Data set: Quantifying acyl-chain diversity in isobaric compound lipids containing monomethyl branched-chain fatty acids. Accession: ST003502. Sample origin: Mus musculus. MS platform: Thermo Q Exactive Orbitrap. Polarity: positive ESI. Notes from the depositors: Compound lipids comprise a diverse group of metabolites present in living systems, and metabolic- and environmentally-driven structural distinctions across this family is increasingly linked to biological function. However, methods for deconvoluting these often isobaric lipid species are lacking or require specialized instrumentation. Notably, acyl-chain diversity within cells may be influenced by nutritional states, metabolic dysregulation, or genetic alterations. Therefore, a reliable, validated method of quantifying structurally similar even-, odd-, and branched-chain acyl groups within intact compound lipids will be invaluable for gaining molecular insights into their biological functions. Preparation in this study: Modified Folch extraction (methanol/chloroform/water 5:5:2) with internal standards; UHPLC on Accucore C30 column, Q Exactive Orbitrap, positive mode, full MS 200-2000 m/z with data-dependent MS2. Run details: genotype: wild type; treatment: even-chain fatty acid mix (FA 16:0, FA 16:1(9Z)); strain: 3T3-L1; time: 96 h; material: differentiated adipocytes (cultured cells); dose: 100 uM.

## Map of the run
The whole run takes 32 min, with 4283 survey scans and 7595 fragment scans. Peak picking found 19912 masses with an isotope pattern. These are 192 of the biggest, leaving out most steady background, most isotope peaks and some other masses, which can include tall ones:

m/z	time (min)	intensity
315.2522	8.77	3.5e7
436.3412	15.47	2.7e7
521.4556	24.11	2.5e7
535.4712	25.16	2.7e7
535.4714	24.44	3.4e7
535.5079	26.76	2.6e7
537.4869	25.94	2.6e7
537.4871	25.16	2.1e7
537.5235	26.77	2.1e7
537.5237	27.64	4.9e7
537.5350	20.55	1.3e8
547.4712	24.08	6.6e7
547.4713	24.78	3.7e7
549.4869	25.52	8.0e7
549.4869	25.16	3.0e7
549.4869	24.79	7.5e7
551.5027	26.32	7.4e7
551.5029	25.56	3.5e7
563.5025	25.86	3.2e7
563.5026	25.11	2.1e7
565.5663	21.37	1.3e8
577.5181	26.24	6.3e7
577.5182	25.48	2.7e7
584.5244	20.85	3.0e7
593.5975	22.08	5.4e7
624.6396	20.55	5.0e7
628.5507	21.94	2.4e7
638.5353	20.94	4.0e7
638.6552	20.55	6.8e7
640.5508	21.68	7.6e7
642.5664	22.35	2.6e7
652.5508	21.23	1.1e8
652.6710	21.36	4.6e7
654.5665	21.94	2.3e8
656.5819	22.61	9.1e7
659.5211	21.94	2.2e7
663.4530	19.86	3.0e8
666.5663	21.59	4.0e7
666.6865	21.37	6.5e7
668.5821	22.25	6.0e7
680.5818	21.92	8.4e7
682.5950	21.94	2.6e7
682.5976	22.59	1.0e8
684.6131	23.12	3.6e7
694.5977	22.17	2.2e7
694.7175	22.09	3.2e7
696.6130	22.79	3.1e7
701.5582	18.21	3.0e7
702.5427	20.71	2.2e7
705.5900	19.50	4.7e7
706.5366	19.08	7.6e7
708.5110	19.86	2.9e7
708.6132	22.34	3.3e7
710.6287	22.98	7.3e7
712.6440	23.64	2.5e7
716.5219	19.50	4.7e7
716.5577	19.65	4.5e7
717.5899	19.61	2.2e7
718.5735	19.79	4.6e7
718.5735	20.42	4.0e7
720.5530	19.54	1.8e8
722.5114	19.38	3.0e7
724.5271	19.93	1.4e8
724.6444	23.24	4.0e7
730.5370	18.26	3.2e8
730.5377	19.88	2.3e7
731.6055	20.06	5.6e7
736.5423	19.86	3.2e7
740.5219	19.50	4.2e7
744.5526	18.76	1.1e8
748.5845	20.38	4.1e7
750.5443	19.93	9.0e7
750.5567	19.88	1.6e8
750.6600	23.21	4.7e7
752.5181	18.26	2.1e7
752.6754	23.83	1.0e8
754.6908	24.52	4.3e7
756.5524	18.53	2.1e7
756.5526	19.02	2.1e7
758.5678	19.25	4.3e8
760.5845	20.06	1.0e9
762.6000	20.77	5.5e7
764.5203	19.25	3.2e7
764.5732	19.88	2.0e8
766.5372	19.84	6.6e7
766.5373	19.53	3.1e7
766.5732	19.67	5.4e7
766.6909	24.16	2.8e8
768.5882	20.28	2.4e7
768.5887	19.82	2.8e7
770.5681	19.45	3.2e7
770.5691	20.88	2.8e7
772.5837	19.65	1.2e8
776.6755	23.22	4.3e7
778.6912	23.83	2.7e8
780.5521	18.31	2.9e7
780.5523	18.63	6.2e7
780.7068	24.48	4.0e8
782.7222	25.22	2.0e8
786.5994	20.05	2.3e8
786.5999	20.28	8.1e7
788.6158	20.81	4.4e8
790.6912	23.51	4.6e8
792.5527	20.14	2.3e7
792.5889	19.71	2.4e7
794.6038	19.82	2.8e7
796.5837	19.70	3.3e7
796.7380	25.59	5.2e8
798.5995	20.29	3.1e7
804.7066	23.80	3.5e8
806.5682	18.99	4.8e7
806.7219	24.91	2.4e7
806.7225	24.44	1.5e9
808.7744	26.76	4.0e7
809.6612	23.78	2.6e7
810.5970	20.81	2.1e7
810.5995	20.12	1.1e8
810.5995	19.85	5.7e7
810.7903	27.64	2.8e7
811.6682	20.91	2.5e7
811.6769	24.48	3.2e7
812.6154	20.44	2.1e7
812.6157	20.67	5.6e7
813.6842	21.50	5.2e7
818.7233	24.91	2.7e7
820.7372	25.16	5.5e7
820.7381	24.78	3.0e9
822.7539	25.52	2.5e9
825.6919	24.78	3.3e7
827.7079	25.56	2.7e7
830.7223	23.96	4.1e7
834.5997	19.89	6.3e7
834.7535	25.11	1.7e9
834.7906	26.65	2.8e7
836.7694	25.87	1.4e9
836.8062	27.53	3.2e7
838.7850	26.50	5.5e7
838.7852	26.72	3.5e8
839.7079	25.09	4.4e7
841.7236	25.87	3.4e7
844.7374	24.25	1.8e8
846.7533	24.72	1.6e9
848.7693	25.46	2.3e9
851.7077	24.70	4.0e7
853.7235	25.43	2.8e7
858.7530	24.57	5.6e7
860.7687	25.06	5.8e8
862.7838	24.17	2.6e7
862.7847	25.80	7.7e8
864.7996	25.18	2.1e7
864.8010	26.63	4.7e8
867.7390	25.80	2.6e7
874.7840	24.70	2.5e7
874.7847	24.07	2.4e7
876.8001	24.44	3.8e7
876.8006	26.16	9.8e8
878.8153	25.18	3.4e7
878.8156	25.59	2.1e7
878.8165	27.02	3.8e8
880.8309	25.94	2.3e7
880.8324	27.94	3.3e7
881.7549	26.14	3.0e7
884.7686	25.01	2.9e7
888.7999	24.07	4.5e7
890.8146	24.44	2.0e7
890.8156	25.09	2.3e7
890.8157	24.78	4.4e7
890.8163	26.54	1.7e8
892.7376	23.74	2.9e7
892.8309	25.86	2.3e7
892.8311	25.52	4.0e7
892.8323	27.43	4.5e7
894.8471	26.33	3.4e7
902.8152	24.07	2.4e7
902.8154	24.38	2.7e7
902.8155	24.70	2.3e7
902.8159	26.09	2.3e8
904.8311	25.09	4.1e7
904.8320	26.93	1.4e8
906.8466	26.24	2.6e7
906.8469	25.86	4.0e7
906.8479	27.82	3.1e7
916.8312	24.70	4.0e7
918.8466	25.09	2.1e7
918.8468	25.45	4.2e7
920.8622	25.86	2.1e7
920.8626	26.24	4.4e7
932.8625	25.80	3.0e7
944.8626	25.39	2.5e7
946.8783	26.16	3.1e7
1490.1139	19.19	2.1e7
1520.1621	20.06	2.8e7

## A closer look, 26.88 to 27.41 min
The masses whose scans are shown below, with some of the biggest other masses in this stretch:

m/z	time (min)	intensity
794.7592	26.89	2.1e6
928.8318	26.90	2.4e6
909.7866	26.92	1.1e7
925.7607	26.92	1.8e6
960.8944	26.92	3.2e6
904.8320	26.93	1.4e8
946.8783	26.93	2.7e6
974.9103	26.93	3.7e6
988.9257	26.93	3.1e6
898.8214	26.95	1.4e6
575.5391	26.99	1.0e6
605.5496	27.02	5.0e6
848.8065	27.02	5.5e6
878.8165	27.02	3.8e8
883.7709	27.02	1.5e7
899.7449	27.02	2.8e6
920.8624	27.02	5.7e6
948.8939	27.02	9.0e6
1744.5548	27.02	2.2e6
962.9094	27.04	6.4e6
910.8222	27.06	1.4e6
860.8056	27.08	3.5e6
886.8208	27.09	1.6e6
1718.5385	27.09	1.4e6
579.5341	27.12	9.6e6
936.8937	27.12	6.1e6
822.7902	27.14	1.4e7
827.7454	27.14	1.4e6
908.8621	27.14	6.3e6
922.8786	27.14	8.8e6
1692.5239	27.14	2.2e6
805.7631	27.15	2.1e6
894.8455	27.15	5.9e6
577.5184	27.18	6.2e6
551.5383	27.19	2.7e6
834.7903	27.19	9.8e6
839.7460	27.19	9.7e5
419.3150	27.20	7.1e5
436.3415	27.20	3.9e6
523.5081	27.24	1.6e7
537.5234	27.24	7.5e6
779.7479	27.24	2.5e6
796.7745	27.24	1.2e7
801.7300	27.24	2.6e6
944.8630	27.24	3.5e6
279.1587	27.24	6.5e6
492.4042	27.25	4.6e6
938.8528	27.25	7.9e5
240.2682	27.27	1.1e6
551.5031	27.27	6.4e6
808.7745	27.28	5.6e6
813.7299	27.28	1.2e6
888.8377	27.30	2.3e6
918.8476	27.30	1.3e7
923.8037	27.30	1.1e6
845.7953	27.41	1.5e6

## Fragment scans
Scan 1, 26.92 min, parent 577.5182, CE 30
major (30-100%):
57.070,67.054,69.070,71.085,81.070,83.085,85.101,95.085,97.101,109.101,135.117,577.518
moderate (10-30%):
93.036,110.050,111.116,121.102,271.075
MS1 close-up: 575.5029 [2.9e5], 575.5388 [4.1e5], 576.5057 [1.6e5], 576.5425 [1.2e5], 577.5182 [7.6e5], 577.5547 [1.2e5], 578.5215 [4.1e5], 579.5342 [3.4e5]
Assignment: The ion is C37H69O4+. Confidence 1.00. Class: Glycerolipids.
Peaks:
- 57.070 C4H9+
- 67.054 C5H7+
- 69.070 C5H9+
- 71.085 C5H11+
- 81.070 C6H9+
- 83.085 C6H11+
- 85.101 C6H13+
- 95.085 C7H11+
- 97.101 C7H13+
- 109.101 C8H13+
- 111.116 C8H15+
- 121.102 C9H13+
- 135.117 C10H15+
- 577.518 precursor

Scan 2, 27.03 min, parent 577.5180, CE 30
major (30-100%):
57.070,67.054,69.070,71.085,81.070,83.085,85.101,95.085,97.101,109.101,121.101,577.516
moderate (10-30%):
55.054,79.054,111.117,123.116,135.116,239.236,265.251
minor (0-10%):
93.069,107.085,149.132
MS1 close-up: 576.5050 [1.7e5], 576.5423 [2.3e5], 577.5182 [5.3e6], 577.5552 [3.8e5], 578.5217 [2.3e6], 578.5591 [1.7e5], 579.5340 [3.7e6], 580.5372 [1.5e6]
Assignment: The ion is C37H69O4+. Confidence 1.00. Class: Glycerolipids.
Peaks:
- 55.054 C4H7+
- 57.070 C4H9+
- 67.054 C5H7+
- 69.070 C5H9+
- 71.085 C5H11+
- 79.054 C6H7+
- 81.070 C6H9+
- 83.085 C6H11+
- 85.101 C6H13+
- 93.069 C7H9+
- 95.085 C7H11+
- 97.101 C7H13+
- 107.085 C8H11+
- 109.101 C8H13+
- 111.117 C8H15+
- 121.101 C9H13+
- 123.116 C9H15+
- 135.116 C10H15+
- 149.132 C11H17+
- 239.236 C16H31O+
- 265.251 C18H33O+
- 577.516 precursor

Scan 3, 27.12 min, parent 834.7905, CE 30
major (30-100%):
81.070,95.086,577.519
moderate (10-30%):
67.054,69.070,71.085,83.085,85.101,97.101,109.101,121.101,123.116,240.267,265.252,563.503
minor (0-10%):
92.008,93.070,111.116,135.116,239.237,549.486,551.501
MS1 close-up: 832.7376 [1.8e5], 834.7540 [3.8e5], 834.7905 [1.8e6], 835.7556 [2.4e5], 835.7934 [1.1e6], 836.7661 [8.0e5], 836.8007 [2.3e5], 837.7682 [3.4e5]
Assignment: The ion is C53H104NO5+. Confidence 0.99. Class: Glycerolipids.
Peaks:
- 67.054 C5H7+
- 69.070 C5H9+
- 71.085 C5H11+
- 81.070 C6H9+
- 83.085 C6H11+
- 85.101 C6H13+
- 93.070 C7H9+
- 95.086 C7H11+
- 97.101 C7H13+
- 109.101 C8H13+
- 111.116 C8H15+
- 121.101 C9H13+
- 123.116 C9H15+
- 135.116 C10H15+
- 240.267 C16H34N+
- 265.252 C18H33O+
- 549.486 C35H65O4+
- 551.501 C35H67O4+
- 563.503 C36H67O4+
- 577.519 C37H69O4+

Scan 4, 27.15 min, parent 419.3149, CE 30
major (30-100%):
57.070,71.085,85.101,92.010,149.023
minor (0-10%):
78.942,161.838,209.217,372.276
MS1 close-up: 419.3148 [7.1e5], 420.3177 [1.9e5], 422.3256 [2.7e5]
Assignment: The ion is C26H43O4+. Confidence 1.00. Class: Benzene and substituted derivatives.
Peaks:
- 57.070 C4H9+
- 71.085 C5H11+
- 85.101 C6H13+
- 149.023 C8H5O3+

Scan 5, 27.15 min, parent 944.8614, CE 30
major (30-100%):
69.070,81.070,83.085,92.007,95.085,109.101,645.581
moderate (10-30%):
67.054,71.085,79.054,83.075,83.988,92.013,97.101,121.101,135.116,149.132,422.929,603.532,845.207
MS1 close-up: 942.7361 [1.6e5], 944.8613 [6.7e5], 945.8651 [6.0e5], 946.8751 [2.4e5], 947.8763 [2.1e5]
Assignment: Likely formula C60H110O6 ([M+NH4]+, ion C60H114NO6+). Confidence 0.97. Class: Glycerolipids.
Peaks:
- 67.054 C5H7+
- 69.070 C5H9+
- 71.085 C5H11+
- 79.054 C6H7+
- 81.070 C6H9+
- 83.085 C6H11+
- 95.085 C7H11+
- 97.101 C7H13+
- 109.101 C8H13+
- 121.101 C9H13+
- 135.116 C10H15+
- 149.132 C11H17+
- 603.532 C39H71O4+
- 645.581 C42H77O4+

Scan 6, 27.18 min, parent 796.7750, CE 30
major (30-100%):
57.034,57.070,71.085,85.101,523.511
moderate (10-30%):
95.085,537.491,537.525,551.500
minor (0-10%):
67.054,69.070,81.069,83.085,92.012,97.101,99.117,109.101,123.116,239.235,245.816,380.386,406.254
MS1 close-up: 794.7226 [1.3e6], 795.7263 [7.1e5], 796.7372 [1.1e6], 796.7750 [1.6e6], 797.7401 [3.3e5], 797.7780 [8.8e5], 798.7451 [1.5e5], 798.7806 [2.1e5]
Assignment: Likely formula C50H98O5 ([M+NH4]+, ion C50H102NO5+). Confidence 0.99. Class: Glycerolipids.
Peaks:
- 57.034 C3H5O+
- 57.070 C4H9+
- 67.054 C5H7+
- 69.070 C5H9+
- 71.085 C5H11+
- 81.069 C6H9+
- 83.085 C6H11+
- 85.101 C6H13+
- 95.085 C7H11+
- 97.101 C7H13+
- 99.117 C7H15+
- 109.101 C8H13+
- 123.116 C9H15+
- 537.525 C35H69O3+

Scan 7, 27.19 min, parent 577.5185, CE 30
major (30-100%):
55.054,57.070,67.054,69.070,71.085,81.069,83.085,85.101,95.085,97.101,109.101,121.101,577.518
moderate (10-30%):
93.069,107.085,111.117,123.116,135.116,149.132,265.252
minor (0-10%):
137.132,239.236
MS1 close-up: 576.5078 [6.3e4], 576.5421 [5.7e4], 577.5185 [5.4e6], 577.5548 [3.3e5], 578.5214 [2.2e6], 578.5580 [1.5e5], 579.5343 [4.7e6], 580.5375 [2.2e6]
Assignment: The ion is C37H69O4+. Confidence 1.00. Class: Glycerolipids.
Peaks:
- 55.054 C4H7+
- 57.070 C4H9+
- 67.054 C5H7+
- 69.070 C5H9+
- 71.085 C5H11+
- 81.069 C6H9+
- 83.085 C6H11+
- 85.101 C6H13+
- 93.069 C7H9+
- 95.085 C7H11+
- 97.101 C7H13+
- 107.085 C8H11+
- 109.101 C8H13+
- 111.117 C8H15+
- 121.101 C9H13+
- 123.116 C9H15+
- 135.116 C10H15+
- 137.132 C10H17+
- 149.132 C11H17+
- 239.236 C16H31O+
- 265.252 C18H33O+
- 577.518 precursor

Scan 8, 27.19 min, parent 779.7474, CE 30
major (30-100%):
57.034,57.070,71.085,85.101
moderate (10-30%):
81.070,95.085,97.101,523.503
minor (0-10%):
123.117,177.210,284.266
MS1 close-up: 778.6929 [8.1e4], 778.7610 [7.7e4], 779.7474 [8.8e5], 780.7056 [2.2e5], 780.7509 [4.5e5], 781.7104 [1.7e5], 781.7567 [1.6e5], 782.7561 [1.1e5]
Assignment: Appears at about the same time as scan 6, and together they fit one molecule, C50H98O5, as [M+NH4]+ there and [M+H]+ here. The ion is then C50H99O5+.
Peaks:
- 57.034 C3H5O+
- 57.070 C4H9+
- 71.085 C5H11+
- 81.070 C6H9+
- 85.101 C6H13+
- 95.085 C7H11+
- 97.101 C7H13+
- 123.117 C9H15+

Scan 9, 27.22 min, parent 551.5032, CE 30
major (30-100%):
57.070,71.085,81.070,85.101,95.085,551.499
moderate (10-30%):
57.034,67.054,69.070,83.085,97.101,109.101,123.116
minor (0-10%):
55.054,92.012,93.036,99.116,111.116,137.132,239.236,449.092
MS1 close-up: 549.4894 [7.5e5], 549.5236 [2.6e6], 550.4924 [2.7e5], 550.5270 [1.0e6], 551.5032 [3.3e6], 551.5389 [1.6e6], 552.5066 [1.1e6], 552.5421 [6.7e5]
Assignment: The ion is C35H67O4+. Confidence 1.00. Class: Glycerolipids.
Peaks:
- 55.054 C4H7+
- 57.034 C3H5O+
- 57.070 C4H9+
- 67.054 C5H7+
- 69.070 C5H9+
- 71.085 C5H11+
- 81.070 C6H9+
- 83.085 C6H11+
- 85.101 C6H13+
- 95.085 C7H11+
- 97.101 C7H13+
- 109.101 C8H13+
- 123.116 C9H15+
- 239.236 C16H31O+
- 551.499 precursor

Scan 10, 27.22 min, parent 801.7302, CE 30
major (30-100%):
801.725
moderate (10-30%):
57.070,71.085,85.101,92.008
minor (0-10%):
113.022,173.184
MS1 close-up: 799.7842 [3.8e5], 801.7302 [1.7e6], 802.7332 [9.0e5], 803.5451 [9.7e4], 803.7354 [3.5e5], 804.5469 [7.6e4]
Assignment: Comes out with scan 6, and together they fit one molecule, C50H98O5, as [M+NH4]+ there and [M+Na]+ here. That would make the ion C50H98NaO5+.
Peaks:
- 57.070 C4H9+
- 71.085 C5H11+
- 85.101 C6H13+
- 801.725 precursor

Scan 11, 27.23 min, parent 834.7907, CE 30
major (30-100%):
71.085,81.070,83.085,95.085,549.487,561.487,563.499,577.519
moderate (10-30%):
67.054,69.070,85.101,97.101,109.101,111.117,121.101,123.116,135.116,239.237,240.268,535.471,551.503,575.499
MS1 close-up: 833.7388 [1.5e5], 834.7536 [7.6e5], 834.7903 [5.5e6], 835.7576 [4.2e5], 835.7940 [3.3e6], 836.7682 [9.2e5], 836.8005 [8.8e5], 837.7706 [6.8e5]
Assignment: The ion is C53H104NO5+. Confidence 0.99. Class: Glycerolipids.
Peaks:
- 67.054 C5H7+
- 69.070 C5H9+
- 71.085 C5H11+
- 81.070 C6H9+
- 83.085 C6H11+
- 85.101 C6H13+
- 95.085 C7H11+
- 97.101 C7H13+
- 109.101 C8H13+
- 111.117 C8H15+
- 121.101 C9H13+
- 123.116 C9H15+
- 135.116 C10H15+
- 240.268 C16H34N+
- 535.471 C34H63O4+
- 549.487 C35H65O4+
- 551.503 C35H67O4+
- 577.519 C37H69O4+

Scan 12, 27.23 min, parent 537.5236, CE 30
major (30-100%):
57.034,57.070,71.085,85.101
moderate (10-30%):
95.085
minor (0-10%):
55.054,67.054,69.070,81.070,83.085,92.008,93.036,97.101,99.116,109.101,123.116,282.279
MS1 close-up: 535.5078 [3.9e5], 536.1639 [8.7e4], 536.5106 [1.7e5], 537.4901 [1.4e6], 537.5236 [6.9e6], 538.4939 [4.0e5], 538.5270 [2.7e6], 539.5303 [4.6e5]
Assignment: Ion formula probably C35H69O3+. Confidence 0.60.
Peaks:
- 57.034 C3H5O+
- 57.070 C4H9+
- 67.054 C5H7+
- 69.070 C5H9+
- 71.085 C5H11+
- 81.070 C6H9+
- 83.085 C6H11+
- 85.101 C6H13+
- 95.085 C7H11+
- 97.101 C7H13+
- 99.116 C7H15+
- 109.101 C8H13+
- 123.116 C9H15+

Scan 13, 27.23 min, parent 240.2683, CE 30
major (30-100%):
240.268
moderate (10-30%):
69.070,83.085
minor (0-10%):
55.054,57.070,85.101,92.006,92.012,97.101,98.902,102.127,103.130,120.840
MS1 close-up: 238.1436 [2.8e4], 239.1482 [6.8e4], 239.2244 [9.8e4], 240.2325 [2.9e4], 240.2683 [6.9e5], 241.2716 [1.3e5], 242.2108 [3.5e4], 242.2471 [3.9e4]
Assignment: Likely formula C16H33N ([M+H]+, ion C16H34N+). Confidence 0.87.
Peaks:
- 55.054 C4H7+
- 57.070 C4H9+
- 69.070 C5H9+
- 83.085 C6H11+
- 85.101 C6H13+
- 97.101 C7H13+
- 102.127 C6H16N+
- 240.268 precursor
Chance of each structure for C16H33N [M+H]+:
- 2-decyl-6-methylpiperidine, CCCCCCCCCCC1CCCC(C)N1: 0.24
- hexadec-7-en-1-amine, CCCCCCCCC=CCCCCCCN: 0.09
- none of these: 0.67

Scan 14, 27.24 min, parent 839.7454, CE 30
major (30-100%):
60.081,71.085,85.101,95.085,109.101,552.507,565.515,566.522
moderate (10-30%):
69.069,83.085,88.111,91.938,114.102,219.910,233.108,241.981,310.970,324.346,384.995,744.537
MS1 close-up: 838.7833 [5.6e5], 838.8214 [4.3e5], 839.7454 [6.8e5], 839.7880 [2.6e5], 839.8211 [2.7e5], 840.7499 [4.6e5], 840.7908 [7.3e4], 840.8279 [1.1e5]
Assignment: The ion is C53H100NaO5+. Another ion of the same compound would help confirm this.

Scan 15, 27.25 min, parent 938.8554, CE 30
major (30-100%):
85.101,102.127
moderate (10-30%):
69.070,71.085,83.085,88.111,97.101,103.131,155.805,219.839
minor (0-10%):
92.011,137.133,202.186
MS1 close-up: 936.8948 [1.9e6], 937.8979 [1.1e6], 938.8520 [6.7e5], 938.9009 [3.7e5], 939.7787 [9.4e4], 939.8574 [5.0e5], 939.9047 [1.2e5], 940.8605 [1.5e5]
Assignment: Fragments with one fitting formula: 102.127 C6H16N+, 97.101 C7H13+, 88.111 C5H14N+, 85.101 C6H13+, 83.085 C6H11+, 71.085 C5H11+, 69.070 C5H9+.

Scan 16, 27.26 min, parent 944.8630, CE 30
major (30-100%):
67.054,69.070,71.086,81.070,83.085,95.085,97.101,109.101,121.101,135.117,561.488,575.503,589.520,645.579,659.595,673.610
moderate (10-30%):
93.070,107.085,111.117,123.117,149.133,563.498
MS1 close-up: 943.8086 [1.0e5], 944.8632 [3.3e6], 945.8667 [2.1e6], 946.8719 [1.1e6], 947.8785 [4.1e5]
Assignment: The ion is C60H114NO6+. Confidence 0.99. Class: Glycerolipids.
Peaks:
- 67.054 C5H7+
- 69.070 C5H9+
- 71.086 C5H11+
- 81.070 C6H9+
- 83.085 C6H11+
- 93.070 C7H9+
- 95.085 C7H11+
- 97.101 C7H13+
- 107.085 C8H11+
- 109.101 C8H13+
- 111.117 C8H15+
- 121.101 C9H13+
- 123.117 C9H15+
- 135.117 C10H15+
- 149.133 C11H17+
- 561.488 C36H65O4+
- 575.503 C37H67O4+
- 645.579 C42H77O4+
- 659.595 C43H79O4+
- 673.610 C44H81O4+

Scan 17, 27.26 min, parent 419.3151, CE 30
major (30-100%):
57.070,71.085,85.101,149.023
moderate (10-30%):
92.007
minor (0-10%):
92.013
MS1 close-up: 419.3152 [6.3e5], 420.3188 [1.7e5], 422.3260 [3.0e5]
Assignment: The ion is C26H43O4+. Confidence 1.00. Class: Benzene and substituted derivatives.
Peaks:
- 57.070 C4H9+
- 71.085 C5H11+
- 85.101 C6H13+
- 149.023 C8H5O3+

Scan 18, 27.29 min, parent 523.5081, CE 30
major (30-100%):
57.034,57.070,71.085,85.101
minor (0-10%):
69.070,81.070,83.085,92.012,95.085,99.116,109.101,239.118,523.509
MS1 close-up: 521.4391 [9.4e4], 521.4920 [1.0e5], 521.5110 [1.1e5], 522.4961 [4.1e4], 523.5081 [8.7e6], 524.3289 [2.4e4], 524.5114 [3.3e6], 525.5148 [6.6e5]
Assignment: Ion formula probably C34H67O3+. Confidence 0.62.
Peaks:
- 57.034 C3H5O+
- 57.070 C4H9+
- 71.085 C5H11+
- 85.101 C6H13+
- 95.085 C7H11+
- 99.116 C7H15+
- 523.509 precursor

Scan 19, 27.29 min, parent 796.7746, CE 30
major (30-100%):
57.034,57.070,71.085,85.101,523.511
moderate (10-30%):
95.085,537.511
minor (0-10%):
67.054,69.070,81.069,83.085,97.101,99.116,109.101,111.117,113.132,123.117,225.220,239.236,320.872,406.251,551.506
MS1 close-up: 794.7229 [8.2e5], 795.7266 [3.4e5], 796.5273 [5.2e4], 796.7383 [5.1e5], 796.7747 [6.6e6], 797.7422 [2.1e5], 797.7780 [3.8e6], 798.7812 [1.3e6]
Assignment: Likely formula C50H98O5 ([M+NH4]+, ion C50H102NO5+). Confidence 0.99. Class: Glycerolipids.
Peaks:
- 57.034 C3H5O+
- 57.070 C4H9+
- 69.070 C5H9+
- 71.085 C5H11+
- 81.069 C6H9+
- 83.085 C6H11+
- 85.101 C6H13+
- 95.085 C7H11+
- 97.101 C7H13+
- 99.116 C7H15+
- 109.101 C8H13+
- 123.117 C9H15+
- 239.236 C16H31O+

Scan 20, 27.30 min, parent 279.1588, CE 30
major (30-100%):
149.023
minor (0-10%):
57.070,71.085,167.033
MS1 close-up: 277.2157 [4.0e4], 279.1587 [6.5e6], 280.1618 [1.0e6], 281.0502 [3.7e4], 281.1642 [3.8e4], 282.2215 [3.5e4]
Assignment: [M+H]+ of C16H22O4; best candidate, uncertain: MEHP, CCCCC(CC)COC(=O)c1ccccc1C(=O)O. Confidence 0.66. Class: Benzene and substituted derivatives.
Peaks:
- 57.070 C4H9+
- 71.085 C5H11+
- 149.023 C8H5O3+
Chance of each structure for C16H22O4 [M+H]+:
- MEHP, CCCCC(CC)COC(=O)c1ccccc1C(=O)O: 0.66
- Octyl hydrogen phthalate, CCCCCCCCOC(=O)c1ccccc1C(=O)O: 0.04
- none of these: 0.30

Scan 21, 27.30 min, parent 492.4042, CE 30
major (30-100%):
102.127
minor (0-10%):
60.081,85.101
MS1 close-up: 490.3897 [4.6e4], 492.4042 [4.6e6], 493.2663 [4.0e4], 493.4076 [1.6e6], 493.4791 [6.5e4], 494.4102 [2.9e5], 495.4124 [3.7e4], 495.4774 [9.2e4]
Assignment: Ion formula probably C30H54NO4+. Confidence 0.81.

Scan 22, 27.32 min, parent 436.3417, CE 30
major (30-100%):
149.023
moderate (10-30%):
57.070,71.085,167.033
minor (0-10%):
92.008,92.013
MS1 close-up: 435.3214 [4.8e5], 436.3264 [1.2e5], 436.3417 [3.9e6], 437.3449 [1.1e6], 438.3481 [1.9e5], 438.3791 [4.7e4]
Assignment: Likely formula C26H42O4 ([M+NH4]+, ion C26H46NO4+). Confidence 0.92. Class: Benzene and substituted derivatives.
Peaks:
- 57.070 C4H9+
- 71.085 C5H11+
- 149.023 C8H5O3+
- 167.033 C8H7O4+
Chance of each structure for C26H42O4 [M+NH4]+:
- Dinonyl phthalate, CCCCCCCCCOC(=O)c1ccccc1C(=O)OCCCCCCCCC: 0.11
- Octyl decyl phthalate, CCCCCCCCCCOC(=O)c1ccccc1C(=O)OCCCCCCCC: 0.05
- 1-O-heptyl 2-O-undecyl benzene-1,2-dicarboxylate, CCCCCCCCCCCOC(=O)c1ccccc1C(=O)OCCCCCCC: 0.04
- bis(2-ethylheptyl) benzene-1,2-dicarboxylate, CCCCCC(CC)COC(=O)c1ccccc1C(=O)OCC(CC)CCCCC: 0.03
- none of these: 0.77

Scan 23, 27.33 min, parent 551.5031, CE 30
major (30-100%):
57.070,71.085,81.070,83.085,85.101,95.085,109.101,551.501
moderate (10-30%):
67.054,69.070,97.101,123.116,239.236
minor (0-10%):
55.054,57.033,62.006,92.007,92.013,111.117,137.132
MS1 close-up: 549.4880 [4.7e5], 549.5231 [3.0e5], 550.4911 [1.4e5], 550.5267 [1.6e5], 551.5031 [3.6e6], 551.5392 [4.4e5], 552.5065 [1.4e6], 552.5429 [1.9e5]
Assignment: The ion is C35H67O4+. Confidence 1.00. Class: Glycerolipids.
Peaks:
- 55.054 C4H7+
- 57.033 C3H5O+
- 57.070 C4H9+
- 67.054 C5H7+
- 69.070 C5H9+
- 71.085 C5H11+
- 81.070 C6H9+
- 83.085 C6H11+
- 85.101 C6H13+
- 95.085 C7H11+
- 97.101 C7H13+
- 109.101 C8H13+
- 111.117 C8H15+
- 123.116 C9H15+
- 239.236 C16H31O+
- 551.501 precursor

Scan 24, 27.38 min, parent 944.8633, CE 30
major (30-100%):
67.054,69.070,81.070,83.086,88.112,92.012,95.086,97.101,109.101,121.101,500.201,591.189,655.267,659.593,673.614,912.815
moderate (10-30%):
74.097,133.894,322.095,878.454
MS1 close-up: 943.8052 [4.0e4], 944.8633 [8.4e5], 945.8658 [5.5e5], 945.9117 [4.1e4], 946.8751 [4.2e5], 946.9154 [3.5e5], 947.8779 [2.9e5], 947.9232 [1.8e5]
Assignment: The ion is C60H114NO6+. Confidence 1.00. Class: Glycerolipids.
Peaks:
- 67.054 C5H7+
- 69.070 C5H9+
- 81.070 C6H9+
- 83.086 C6H11+
- 95.086 C7H11+
- 97.101 C7H13+
- 109.101 C8H13+
- 121.101 C9H13+

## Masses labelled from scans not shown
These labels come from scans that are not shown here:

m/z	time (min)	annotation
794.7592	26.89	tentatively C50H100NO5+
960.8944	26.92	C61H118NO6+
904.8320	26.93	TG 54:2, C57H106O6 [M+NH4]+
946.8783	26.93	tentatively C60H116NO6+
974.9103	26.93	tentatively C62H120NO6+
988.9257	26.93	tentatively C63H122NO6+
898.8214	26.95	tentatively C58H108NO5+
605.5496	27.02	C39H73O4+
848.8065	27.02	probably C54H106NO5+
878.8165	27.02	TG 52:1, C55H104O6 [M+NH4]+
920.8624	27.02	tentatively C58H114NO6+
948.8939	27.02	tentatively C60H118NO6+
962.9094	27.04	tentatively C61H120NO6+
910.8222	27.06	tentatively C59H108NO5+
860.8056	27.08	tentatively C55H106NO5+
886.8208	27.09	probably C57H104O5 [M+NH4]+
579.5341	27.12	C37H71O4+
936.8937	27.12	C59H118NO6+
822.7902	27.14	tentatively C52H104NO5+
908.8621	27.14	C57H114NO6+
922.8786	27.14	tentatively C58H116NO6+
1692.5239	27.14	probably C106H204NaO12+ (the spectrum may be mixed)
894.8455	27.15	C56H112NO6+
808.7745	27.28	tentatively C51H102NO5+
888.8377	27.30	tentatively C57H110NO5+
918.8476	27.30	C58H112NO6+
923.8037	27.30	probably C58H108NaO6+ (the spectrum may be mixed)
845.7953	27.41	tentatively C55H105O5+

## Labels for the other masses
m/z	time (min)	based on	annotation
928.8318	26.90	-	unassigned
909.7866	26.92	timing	probably [M+Na]+ of the molecule that gives 904.8320 (TG 54:2)
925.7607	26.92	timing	probably [M+K]+ of the molecule that gives 904.8320 (TG 54:2)
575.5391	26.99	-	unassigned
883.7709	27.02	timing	probably [M+Na]+ of the molecule that gives 878.8165 (TG 52:1)
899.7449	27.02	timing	probably [M+K]+ of the molecule that gives 878.8165 (TG 52:1)
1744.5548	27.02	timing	probably [2M+Na]+ of the molecule that gives 878.8165 (TG 52:1)
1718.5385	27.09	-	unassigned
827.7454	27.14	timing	probably [M+Na]+ of the molecule that gives 822.7902 (tentatively C52H100O5)
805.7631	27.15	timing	probably [M+H]+ of the molecule that gives 822.7902 (tentatively C52H100O5)
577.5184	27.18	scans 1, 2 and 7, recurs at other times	C37H69O4+ (perhaps background, or a peak's tail)
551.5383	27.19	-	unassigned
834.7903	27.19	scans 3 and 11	C53H104NO5+
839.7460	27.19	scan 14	probably C53H100NaO5+
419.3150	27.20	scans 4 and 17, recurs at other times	C26H43O4+ (perhaps background, or a peak's tail)
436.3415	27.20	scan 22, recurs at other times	probably C26H42O4 [M+NH4]+ (perhaps background, or a peak's tail)
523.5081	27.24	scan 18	tentatively C34H67O3+
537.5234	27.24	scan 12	tentatively C35H69O3+
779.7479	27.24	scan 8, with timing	probably [M+H]+ of the molecule that gives 796.7745 (C50H98O5)
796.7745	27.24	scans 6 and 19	probably C50H98O5 [M+NH4]+
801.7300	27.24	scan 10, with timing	probably [M+Na]+ of the molecule that gives 796.7745 (C50H98O5)
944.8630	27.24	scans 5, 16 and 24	probably C60H110O6 [M+NH4]+
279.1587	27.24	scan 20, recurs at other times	tentatively MEHP, C16H22O4 [M+H]+, usually a lab contaminant (perhaps background, or a peak's tail)
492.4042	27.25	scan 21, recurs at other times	tentatively C30H54NO4+ (perhaps background, or a peak's tail)
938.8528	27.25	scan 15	unassigned
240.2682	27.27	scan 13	probably C16H33N [M+H]+
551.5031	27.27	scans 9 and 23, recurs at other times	C35H67O4+ (perhaps background, or a peak's tail)
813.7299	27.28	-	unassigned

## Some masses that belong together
- At 26.93 min, 3 masses probably come from one molecule, TG 54:2 (C57H106O6): 904.8320 [M+NH4]+, 909.7866 [M+Na]+ and 925.7607 [M+K]+.
- At 27.02 min, 4 masses probably come from one molecule, TG 52:1 (C55H104O6): 878.8165 [M+NH4]+, 883.7709 [M+Na]+, 899.7449 [M+K]+ and 1744.5548 [2M+Na]+.
- At 27.14 min, 3 masses probably come from one molecule, C52H100O5: 822.7902 [M+NH4]+, 805.7631 [M+H]+ and 827.7454 [M+Na]+.
- At 27.24 min, 3 masses probably come from one molecule, C50H98O5: 796.7745 [M+NH4]+, 779.7479 [M+H]+ and 801.7300 [M+Na]+.